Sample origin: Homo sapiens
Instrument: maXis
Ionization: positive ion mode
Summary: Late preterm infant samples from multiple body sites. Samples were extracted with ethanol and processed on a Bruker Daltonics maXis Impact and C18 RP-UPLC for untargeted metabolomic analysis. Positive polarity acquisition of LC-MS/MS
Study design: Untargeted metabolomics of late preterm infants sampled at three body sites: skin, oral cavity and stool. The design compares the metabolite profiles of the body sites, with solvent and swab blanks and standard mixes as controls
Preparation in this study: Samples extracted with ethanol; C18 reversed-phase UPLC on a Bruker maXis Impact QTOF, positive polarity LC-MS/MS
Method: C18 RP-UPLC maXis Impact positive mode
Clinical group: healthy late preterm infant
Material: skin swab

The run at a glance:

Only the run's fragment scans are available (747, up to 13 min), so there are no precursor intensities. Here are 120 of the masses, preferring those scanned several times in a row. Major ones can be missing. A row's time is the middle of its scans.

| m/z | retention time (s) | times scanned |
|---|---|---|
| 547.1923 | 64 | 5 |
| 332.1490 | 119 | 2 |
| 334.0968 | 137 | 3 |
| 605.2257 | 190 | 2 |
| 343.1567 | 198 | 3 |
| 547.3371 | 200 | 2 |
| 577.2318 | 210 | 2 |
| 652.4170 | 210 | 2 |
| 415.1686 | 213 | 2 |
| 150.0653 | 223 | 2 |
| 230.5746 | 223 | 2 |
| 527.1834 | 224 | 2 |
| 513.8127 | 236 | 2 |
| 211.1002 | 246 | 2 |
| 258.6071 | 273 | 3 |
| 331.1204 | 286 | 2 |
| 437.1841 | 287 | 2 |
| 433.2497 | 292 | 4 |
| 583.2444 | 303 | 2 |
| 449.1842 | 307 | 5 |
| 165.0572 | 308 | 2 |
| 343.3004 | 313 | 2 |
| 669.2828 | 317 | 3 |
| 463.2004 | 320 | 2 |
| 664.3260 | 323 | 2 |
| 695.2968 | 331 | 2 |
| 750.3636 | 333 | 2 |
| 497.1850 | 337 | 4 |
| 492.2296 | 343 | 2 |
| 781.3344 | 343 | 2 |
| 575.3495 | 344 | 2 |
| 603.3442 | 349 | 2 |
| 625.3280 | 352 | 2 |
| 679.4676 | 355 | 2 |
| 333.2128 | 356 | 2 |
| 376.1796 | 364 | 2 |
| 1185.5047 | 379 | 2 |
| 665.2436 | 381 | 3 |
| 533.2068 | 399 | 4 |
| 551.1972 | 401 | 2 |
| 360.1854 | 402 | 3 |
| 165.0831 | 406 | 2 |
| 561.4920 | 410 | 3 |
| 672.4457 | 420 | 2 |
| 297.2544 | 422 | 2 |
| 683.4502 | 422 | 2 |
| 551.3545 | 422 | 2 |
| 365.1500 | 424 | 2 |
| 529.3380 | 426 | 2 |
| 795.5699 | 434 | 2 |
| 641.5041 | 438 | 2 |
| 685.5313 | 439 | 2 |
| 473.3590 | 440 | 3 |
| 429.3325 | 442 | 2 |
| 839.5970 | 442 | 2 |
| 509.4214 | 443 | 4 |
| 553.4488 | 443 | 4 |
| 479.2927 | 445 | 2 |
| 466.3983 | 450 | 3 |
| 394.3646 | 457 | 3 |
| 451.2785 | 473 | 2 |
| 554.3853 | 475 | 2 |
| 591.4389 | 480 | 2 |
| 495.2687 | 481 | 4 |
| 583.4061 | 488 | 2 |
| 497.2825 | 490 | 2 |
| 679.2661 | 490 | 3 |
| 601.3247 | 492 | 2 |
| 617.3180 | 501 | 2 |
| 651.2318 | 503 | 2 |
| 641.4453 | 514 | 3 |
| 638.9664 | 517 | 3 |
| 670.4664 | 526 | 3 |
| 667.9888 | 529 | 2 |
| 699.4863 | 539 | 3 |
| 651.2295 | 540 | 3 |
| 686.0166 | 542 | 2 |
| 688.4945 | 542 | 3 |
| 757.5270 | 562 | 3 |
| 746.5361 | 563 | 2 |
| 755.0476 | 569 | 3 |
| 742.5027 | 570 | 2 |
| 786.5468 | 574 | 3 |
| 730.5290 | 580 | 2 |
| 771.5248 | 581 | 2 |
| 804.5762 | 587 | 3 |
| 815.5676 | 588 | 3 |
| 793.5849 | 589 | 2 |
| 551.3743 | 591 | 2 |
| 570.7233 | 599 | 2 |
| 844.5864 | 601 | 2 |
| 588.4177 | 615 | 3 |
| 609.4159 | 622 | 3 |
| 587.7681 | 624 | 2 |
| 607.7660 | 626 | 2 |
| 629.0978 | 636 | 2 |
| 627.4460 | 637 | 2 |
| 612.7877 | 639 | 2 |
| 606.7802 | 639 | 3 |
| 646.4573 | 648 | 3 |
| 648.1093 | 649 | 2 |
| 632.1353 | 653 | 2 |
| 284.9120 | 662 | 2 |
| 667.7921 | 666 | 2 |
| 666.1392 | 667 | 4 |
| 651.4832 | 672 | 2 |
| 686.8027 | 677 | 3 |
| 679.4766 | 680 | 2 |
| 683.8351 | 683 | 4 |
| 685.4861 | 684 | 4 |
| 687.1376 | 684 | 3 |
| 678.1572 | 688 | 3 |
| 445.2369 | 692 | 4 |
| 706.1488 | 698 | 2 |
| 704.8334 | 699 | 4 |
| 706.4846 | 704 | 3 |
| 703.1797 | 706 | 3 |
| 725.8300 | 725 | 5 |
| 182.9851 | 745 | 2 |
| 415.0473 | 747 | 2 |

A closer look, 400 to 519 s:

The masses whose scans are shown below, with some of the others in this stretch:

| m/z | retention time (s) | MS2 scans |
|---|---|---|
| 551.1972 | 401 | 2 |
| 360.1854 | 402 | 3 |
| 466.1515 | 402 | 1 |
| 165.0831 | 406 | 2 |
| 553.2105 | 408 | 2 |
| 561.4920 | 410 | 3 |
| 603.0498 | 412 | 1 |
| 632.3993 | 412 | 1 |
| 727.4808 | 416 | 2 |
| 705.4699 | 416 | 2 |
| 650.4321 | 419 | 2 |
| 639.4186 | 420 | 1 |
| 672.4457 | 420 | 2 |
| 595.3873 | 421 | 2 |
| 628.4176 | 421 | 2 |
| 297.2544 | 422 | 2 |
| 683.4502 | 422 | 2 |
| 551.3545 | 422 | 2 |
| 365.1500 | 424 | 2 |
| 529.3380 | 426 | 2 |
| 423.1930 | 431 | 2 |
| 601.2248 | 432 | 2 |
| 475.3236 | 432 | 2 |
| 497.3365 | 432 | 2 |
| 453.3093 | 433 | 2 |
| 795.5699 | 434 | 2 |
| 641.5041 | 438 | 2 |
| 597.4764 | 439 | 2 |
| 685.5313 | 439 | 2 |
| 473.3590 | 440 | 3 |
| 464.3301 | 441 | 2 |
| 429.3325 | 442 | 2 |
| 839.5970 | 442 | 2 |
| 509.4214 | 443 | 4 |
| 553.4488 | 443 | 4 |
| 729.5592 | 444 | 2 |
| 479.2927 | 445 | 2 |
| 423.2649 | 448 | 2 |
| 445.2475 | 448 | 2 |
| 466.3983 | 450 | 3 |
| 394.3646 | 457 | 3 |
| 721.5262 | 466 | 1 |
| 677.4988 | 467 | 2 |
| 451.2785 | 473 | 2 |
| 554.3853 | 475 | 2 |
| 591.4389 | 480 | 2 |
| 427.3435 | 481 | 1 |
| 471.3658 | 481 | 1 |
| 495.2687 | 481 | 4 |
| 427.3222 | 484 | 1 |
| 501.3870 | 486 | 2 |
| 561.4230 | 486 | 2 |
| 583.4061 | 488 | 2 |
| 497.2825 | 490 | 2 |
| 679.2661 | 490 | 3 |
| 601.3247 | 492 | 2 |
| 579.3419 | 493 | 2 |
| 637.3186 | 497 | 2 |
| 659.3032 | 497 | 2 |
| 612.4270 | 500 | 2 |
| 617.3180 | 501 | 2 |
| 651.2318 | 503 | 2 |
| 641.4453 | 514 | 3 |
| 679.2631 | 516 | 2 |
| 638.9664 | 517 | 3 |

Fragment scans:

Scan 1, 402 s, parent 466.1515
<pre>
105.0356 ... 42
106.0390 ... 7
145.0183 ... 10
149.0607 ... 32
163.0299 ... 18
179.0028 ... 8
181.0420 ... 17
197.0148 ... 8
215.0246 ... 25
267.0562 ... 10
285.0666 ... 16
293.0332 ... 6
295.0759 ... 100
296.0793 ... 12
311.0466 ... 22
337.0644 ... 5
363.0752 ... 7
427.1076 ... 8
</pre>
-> Unassigned.

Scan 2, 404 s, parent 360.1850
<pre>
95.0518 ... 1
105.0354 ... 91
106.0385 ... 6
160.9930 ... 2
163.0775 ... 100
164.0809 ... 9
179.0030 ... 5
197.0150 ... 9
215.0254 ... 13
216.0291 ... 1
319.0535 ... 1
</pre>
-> Ion formula probably C20H26NO5+. This ion alone may not settle the call.

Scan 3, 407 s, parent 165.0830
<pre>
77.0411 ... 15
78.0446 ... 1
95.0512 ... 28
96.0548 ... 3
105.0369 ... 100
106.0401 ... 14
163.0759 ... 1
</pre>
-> Ion formula probably C10H11O2+. The selected precursor is its M+2 isotope peak.

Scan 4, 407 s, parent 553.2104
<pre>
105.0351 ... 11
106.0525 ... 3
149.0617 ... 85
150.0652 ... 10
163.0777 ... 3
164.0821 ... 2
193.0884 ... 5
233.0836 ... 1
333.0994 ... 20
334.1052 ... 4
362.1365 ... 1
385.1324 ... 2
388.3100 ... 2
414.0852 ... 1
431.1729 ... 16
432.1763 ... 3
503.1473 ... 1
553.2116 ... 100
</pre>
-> Fragment formulas: 333.0994 C17H17O7+, 149.0617 C9H9O2+, 105.0351 C7H5O+. Likely formula C28H34O10 ([M+Na]+, ion C28H34NaO10+).

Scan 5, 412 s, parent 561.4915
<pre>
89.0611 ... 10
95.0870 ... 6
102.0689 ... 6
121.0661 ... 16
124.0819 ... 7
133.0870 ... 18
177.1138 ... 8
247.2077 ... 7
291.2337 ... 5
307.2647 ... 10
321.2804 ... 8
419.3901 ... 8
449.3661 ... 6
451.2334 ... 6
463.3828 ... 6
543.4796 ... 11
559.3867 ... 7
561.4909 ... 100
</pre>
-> Mass differences fit H2O to 543.4796. Composition C36H65O4+; not identified further. A better scan would help confirm this.

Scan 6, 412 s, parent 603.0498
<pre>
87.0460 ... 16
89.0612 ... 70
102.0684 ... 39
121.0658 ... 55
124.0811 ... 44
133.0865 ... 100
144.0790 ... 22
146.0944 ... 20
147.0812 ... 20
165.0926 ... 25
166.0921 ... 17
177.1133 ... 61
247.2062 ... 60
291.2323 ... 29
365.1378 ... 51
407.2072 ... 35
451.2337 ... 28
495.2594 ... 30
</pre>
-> Fragments with one fitting formula: 89.0612 C4H9O2+, 87.0460 C4H7O2+. Often a marker: 89.0612 (polyethylene glycol unit); isomers are possible.

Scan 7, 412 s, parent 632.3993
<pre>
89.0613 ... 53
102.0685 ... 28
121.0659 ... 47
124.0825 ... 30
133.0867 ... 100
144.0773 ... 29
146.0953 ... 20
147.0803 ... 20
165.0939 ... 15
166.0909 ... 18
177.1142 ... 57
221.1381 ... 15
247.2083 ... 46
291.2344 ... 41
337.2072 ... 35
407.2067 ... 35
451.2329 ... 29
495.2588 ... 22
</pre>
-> Fragments with one fitting formula: 89.0613 C4H9O2+. Often a marker: 89.0613 (polyethylene glycol unit); isomers are possible.

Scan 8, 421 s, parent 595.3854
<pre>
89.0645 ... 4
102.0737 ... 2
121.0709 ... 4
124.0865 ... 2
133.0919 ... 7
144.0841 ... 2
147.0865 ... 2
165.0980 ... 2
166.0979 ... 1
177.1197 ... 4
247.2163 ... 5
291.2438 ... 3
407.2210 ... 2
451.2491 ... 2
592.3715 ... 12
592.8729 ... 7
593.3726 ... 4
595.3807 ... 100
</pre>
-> Ion formula probably C31H56NaO9+. A better scan would help confirm this.

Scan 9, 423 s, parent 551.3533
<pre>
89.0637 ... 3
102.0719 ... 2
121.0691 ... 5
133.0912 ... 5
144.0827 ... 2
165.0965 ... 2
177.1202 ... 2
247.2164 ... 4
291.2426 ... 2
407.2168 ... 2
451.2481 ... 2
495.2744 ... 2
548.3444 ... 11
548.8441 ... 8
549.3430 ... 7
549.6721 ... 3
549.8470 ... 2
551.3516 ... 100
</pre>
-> Ion formula probably C29H52NaO8+. This ion alone may not settle the call.

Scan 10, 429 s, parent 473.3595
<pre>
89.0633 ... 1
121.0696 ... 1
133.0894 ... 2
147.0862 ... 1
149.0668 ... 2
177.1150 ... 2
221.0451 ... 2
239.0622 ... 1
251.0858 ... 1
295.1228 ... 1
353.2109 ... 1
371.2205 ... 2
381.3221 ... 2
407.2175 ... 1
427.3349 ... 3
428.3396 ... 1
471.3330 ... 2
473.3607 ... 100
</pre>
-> Ion formula probably C30H49O4+. A better scan would help confirm this.

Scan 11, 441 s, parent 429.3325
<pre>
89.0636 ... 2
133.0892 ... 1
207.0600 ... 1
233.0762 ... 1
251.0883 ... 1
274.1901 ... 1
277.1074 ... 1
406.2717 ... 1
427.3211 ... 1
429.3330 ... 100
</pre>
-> Ion formula probably C23H45N2O5+. This ion alone may not settle the call.

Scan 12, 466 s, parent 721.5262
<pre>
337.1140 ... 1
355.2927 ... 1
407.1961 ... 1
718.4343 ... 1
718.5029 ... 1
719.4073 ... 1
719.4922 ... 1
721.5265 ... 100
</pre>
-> Ion formula probably C40H74NaO9+. This ion alone may not settle the call.

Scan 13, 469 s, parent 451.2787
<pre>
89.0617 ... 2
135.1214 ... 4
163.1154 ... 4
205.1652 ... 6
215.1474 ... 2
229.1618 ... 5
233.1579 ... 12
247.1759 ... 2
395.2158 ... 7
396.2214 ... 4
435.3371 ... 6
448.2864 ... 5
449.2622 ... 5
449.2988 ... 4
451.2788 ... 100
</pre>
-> Mass differences fit C4H8 to 395.2158. Ion formula probably C27H40NaO4+. This ion alone may not settle the call.

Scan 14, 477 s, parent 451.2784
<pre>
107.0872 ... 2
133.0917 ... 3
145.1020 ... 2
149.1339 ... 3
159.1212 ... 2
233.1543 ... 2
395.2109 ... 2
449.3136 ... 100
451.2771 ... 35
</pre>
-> Ion formula probably C27H40NaO4+. This ion alone may not settle the call. Much of the strong signal is not assigned to this ion.

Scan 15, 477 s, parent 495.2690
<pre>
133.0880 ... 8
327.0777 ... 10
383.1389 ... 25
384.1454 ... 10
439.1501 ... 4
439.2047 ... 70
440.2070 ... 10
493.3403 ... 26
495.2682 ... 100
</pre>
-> Mass differences fit C4H8 to 439.2047. Peaks explained: 439.2047 C26H32O4P+, 383.1389 C22H24O4P+, 327.0777 C18H16O4P+. Tentatively tris(4-tert-butylphenyl) phosphate, CC(C)(C)c1ccc(OP(=O)(Oc2ccc(C(C)(C)C)cc2)Oc2ccc(C(C)(C)C)cc2)cc1 (C30H39O4P, [M+H]+). Class: Organic phosphoric acids and derivatives.
Structure candidates for C30H39O4P [M+H]+, most likely first: 63% tris(4-tert-butylphenyl) phosphate, CC(C)(C)c1ccc(OP(=O)(Oc2ccc(C(C)(C)C)cc2)Oc2ccc(C(C)(C)C)cc2)cc1; 4% Tris(tert-butylphenyl) phosphate, CC(C)(C)c1ccccc1OP(=O)(Oc1ccccc1C(C)(C)C)Oc1ccccc1C(C)(C)C; 3% tris(3-tert-butylphenyl) phosphate, CC(C)(C)c1cccc(OP(=O)(Oc2cccc(C(C)(C)C)c2)Oc2cccc(C(C)(C)C)c2)c1; 30% not listed

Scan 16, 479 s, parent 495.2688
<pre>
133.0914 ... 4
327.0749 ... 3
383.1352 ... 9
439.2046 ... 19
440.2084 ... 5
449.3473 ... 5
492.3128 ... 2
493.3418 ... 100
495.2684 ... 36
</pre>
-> Mass differences fit C4H8 to 439.2046. Composition C30H40O4P+; not identified further. A better scan would help confirm this. Much of the strong signal is not assigned to this ion.

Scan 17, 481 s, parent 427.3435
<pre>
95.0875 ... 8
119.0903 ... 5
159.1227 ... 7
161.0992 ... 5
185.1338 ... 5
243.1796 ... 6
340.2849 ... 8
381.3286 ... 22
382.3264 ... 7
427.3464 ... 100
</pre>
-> Fragments with one fitting formula: 95.0875 C7H11+. Ranked ion formulas (unconfirmed): C26H43N4O+ 0.10.

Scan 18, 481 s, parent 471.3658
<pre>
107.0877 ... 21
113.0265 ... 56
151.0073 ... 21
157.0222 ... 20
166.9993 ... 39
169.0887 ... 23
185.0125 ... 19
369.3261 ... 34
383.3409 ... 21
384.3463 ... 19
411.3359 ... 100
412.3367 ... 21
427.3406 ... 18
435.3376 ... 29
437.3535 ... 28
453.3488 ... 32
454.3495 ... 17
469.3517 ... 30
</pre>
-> Ion formula probably C27H51O6+. A better scan would help confirm this.

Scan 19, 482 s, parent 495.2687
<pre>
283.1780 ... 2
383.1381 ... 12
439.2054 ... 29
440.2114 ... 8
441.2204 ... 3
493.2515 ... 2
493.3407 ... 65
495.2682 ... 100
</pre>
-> Mass differences fit C4H8 to 439.2054. Ion formula probably C30H40O4P+. A better scan would help confirm this.

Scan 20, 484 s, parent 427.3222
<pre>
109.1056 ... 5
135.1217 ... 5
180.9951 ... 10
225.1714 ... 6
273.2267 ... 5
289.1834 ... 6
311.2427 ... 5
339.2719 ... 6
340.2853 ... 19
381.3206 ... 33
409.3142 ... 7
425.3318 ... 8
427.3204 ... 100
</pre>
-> Mass differences fit H2O to 409.3142, CH2O2 to 381.3206. Composition C28H43O3+; not identified further. A better scan would help confirm this.

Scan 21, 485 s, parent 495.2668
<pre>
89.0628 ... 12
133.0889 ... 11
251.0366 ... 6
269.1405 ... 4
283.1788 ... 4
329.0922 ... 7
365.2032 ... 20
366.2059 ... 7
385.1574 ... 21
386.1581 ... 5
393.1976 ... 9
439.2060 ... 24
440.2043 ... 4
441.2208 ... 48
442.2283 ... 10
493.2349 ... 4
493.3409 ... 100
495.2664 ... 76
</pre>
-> Mass differences fit C4H8 to 439.2060. Ion formula probably C30H40O4P+. A better scan would help confirm this.
Structure candidates for C30H39O4P [M+H]+, most likely first: 25% tris(4-tert-butylphenyl) phosphate, CC(C)(C)c1ccc(OP(=O)(Oc2ccc(C(C)(C)C)cc2)Oc2ccc(C(C)(C)C)cc2)cc1; 9% tris[4-(2-methylpropyl)phenyl] phosphate, CC(C)Cc1ccc(OP(=O)(Oc2ccc(CC(C)C)cc2)Oc2ccc(CC(C)C)cc2)cc1; 4% Tris(tert-butylphenyl) phosphate, CC(C)(C)c1ccccc1OP(=O)(Oc1ccccc1C(C)(C)C)Oc1ccccc1C(C)(C)C; 62% not listed

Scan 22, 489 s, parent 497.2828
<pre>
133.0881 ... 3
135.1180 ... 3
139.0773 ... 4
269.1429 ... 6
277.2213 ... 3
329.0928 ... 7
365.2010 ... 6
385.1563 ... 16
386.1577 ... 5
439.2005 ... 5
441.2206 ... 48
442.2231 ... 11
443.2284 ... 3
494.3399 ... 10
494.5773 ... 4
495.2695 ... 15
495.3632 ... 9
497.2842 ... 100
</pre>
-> Mass differences fit C4H8 to 441.2206. Tentatively bis(2,4-ditert-butylphenyl) hydrogen phosphate, CC(C)(C)c1ccc(OP(=O)(O)Oc2ccc(C(C)(C)C)cc2C(C)(C)C)c(C(C)(C)C)c1 (C28H43O4P, [M+Na]+). This ion alone may not settle the call.

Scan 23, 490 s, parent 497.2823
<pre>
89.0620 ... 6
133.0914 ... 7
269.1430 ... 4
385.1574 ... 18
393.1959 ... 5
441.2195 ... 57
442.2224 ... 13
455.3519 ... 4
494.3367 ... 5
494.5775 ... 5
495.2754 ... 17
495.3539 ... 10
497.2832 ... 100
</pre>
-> Mass differences fit C4H8 to 441.2195. Tentatively bis(2,4-ditert-butylphenyl) hydrogen phosphate, CC(C)(C)c1ccc(OP(=O)(O)Oc2ccc(C(C)(C)C)cc2C(C)(C)C)c(C(C)(C)C)c1 (C28H43O4P, [M+Na]+). This ion alone may not settle the call.

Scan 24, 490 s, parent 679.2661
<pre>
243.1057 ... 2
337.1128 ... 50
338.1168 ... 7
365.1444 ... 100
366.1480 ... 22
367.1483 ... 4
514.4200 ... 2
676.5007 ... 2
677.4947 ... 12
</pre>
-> Ranked ion formulas (unconfirmed): C33H43O15+ 0.09.

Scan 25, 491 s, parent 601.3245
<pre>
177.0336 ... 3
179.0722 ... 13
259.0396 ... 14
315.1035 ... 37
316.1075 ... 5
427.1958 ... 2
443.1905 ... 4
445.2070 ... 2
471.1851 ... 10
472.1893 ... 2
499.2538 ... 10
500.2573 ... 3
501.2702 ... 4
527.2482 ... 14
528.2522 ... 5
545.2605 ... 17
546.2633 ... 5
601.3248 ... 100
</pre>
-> Mass differences fit C4H8 to 545.2605. Ranked ion formulas (unconfirmed): C30H49O12+ 0.19.

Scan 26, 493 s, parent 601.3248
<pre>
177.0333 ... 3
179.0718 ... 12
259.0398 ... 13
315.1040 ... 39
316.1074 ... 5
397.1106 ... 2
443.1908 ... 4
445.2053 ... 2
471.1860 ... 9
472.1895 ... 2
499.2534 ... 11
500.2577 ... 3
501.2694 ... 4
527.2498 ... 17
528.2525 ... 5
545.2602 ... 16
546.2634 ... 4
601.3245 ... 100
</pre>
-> Mass differences fit C4H8 to 545.2602. Ranked ion formulas (unconfirmed): C30H49O12+ 0.23.

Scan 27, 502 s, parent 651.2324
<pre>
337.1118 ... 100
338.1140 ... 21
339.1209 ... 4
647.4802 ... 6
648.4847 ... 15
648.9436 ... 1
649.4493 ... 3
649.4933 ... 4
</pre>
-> Ranked ion formulas (unconfirmed): C31H39O15+ 0.16.

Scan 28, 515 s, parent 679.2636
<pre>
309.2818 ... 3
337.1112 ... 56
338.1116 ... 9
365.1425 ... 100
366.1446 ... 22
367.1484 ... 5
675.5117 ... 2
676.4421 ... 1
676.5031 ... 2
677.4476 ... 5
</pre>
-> Ranked ion formulas (unconfirmed): C33H43O15+ 0.20.

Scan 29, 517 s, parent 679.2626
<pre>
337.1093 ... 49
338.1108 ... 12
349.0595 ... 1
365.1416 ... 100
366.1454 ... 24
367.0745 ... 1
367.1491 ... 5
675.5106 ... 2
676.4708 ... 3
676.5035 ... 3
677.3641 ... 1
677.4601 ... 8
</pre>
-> Ranked ion formulas (unconfirmed): C33H43O15+ 0.24.

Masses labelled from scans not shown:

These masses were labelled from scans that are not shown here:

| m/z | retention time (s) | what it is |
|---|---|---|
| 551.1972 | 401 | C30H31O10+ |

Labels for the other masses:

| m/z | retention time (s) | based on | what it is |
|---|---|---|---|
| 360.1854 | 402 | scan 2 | tentatively C20H26NO5+ |
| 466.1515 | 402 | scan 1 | no label |
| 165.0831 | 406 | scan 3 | perhaps an isotope peak of C10H11O2+ |
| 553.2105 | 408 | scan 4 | probably C28H34O10 [M+Na]+ |
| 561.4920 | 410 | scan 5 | probably C36H65O4+ |
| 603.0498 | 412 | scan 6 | no label |
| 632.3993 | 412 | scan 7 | no label |
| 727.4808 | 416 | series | likely an ethoxylated polymer, one of a series 44.026 Da apart in neutral mass |
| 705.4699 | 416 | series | likely an ethoxylated polymer, one of a series 44.026 Da apart in neutral mass |
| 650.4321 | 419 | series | likely an ethoxylated polymer, one of a series 44.026 Da apart in neutral mass |
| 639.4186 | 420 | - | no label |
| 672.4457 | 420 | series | likely an ethoxylated polymer, one of a series 44.026 Da apart in neutral mass |
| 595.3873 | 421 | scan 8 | tentatively C31H56NaO9+ |
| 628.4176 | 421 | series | likely an ethoxylated polymer, one of a series 44.026 Da apart in neutral mass |
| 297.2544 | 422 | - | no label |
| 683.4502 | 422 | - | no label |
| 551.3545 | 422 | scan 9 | tentatively C29H52NaO8+ |
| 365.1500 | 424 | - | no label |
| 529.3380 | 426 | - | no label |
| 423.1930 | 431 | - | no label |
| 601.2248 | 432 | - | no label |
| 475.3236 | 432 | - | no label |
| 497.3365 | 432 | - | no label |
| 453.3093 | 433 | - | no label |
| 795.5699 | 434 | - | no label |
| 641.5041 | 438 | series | likely an ethoxylated polymer, one of a series 44.026 Da apart in neutral mass |
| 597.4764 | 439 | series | likely an ethoxylated polymer, one of a series 44.026 Da apart in neutral mass |
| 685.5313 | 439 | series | likely an ethoxylated polymer, one of a series 44.026 Da apart in neutral mass |
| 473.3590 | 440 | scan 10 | tentatively C30H49O4+ |
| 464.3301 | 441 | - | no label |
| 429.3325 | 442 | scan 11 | tentatively C23H45N2O5+ |
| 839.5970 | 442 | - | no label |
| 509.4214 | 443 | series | likely an ethoxylated polymer, one of a series 44.026 Da apart in neutral mass |
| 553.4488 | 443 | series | likely an ethoxylated polymer, one of a series 44.026 Da apart in neutral mass |
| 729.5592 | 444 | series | likely an ethoxylated polymer, one of a series 44.026 Da apart in neutral mass |
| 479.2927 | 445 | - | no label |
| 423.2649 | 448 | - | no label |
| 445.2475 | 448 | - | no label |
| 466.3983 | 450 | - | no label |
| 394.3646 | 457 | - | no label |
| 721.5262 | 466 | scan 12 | tentatively C40H74NaO9+ |
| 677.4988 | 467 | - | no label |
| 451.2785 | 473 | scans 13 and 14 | tentatively C27H40NaO4+ |
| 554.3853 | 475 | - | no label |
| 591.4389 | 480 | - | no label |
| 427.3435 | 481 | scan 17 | no label |
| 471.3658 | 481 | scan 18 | tentatively C27H51O6+ |
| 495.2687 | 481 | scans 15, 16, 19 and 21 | tentatively tris(4-tert-butylphenyl) phosphate, C30H39O4P [M+H]+, usually a lab contaminant |
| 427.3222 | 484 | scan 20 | probably C28H43O3+ |
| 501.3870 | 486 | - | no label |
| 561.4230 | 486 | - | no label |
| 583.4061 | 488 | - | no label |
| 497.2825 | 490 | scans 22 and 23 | tentatively bis(2,4-ditert-butylphenyl) hydrogen phosphate, C28H43O4P [M+Na]+, usually a lab contaminant |
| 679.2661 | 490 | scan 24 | no label |
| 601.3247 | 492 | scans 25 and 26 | no label |
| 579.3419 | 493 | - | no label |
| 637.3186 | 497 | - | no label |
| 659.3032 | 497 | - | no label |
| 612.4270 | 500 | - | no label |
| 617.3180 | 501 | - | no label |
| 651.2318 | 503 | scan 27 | no label |
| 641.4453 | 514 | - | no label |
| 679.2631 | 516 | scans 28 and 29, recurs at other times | no label (perhaps background, or a peak's tail) |
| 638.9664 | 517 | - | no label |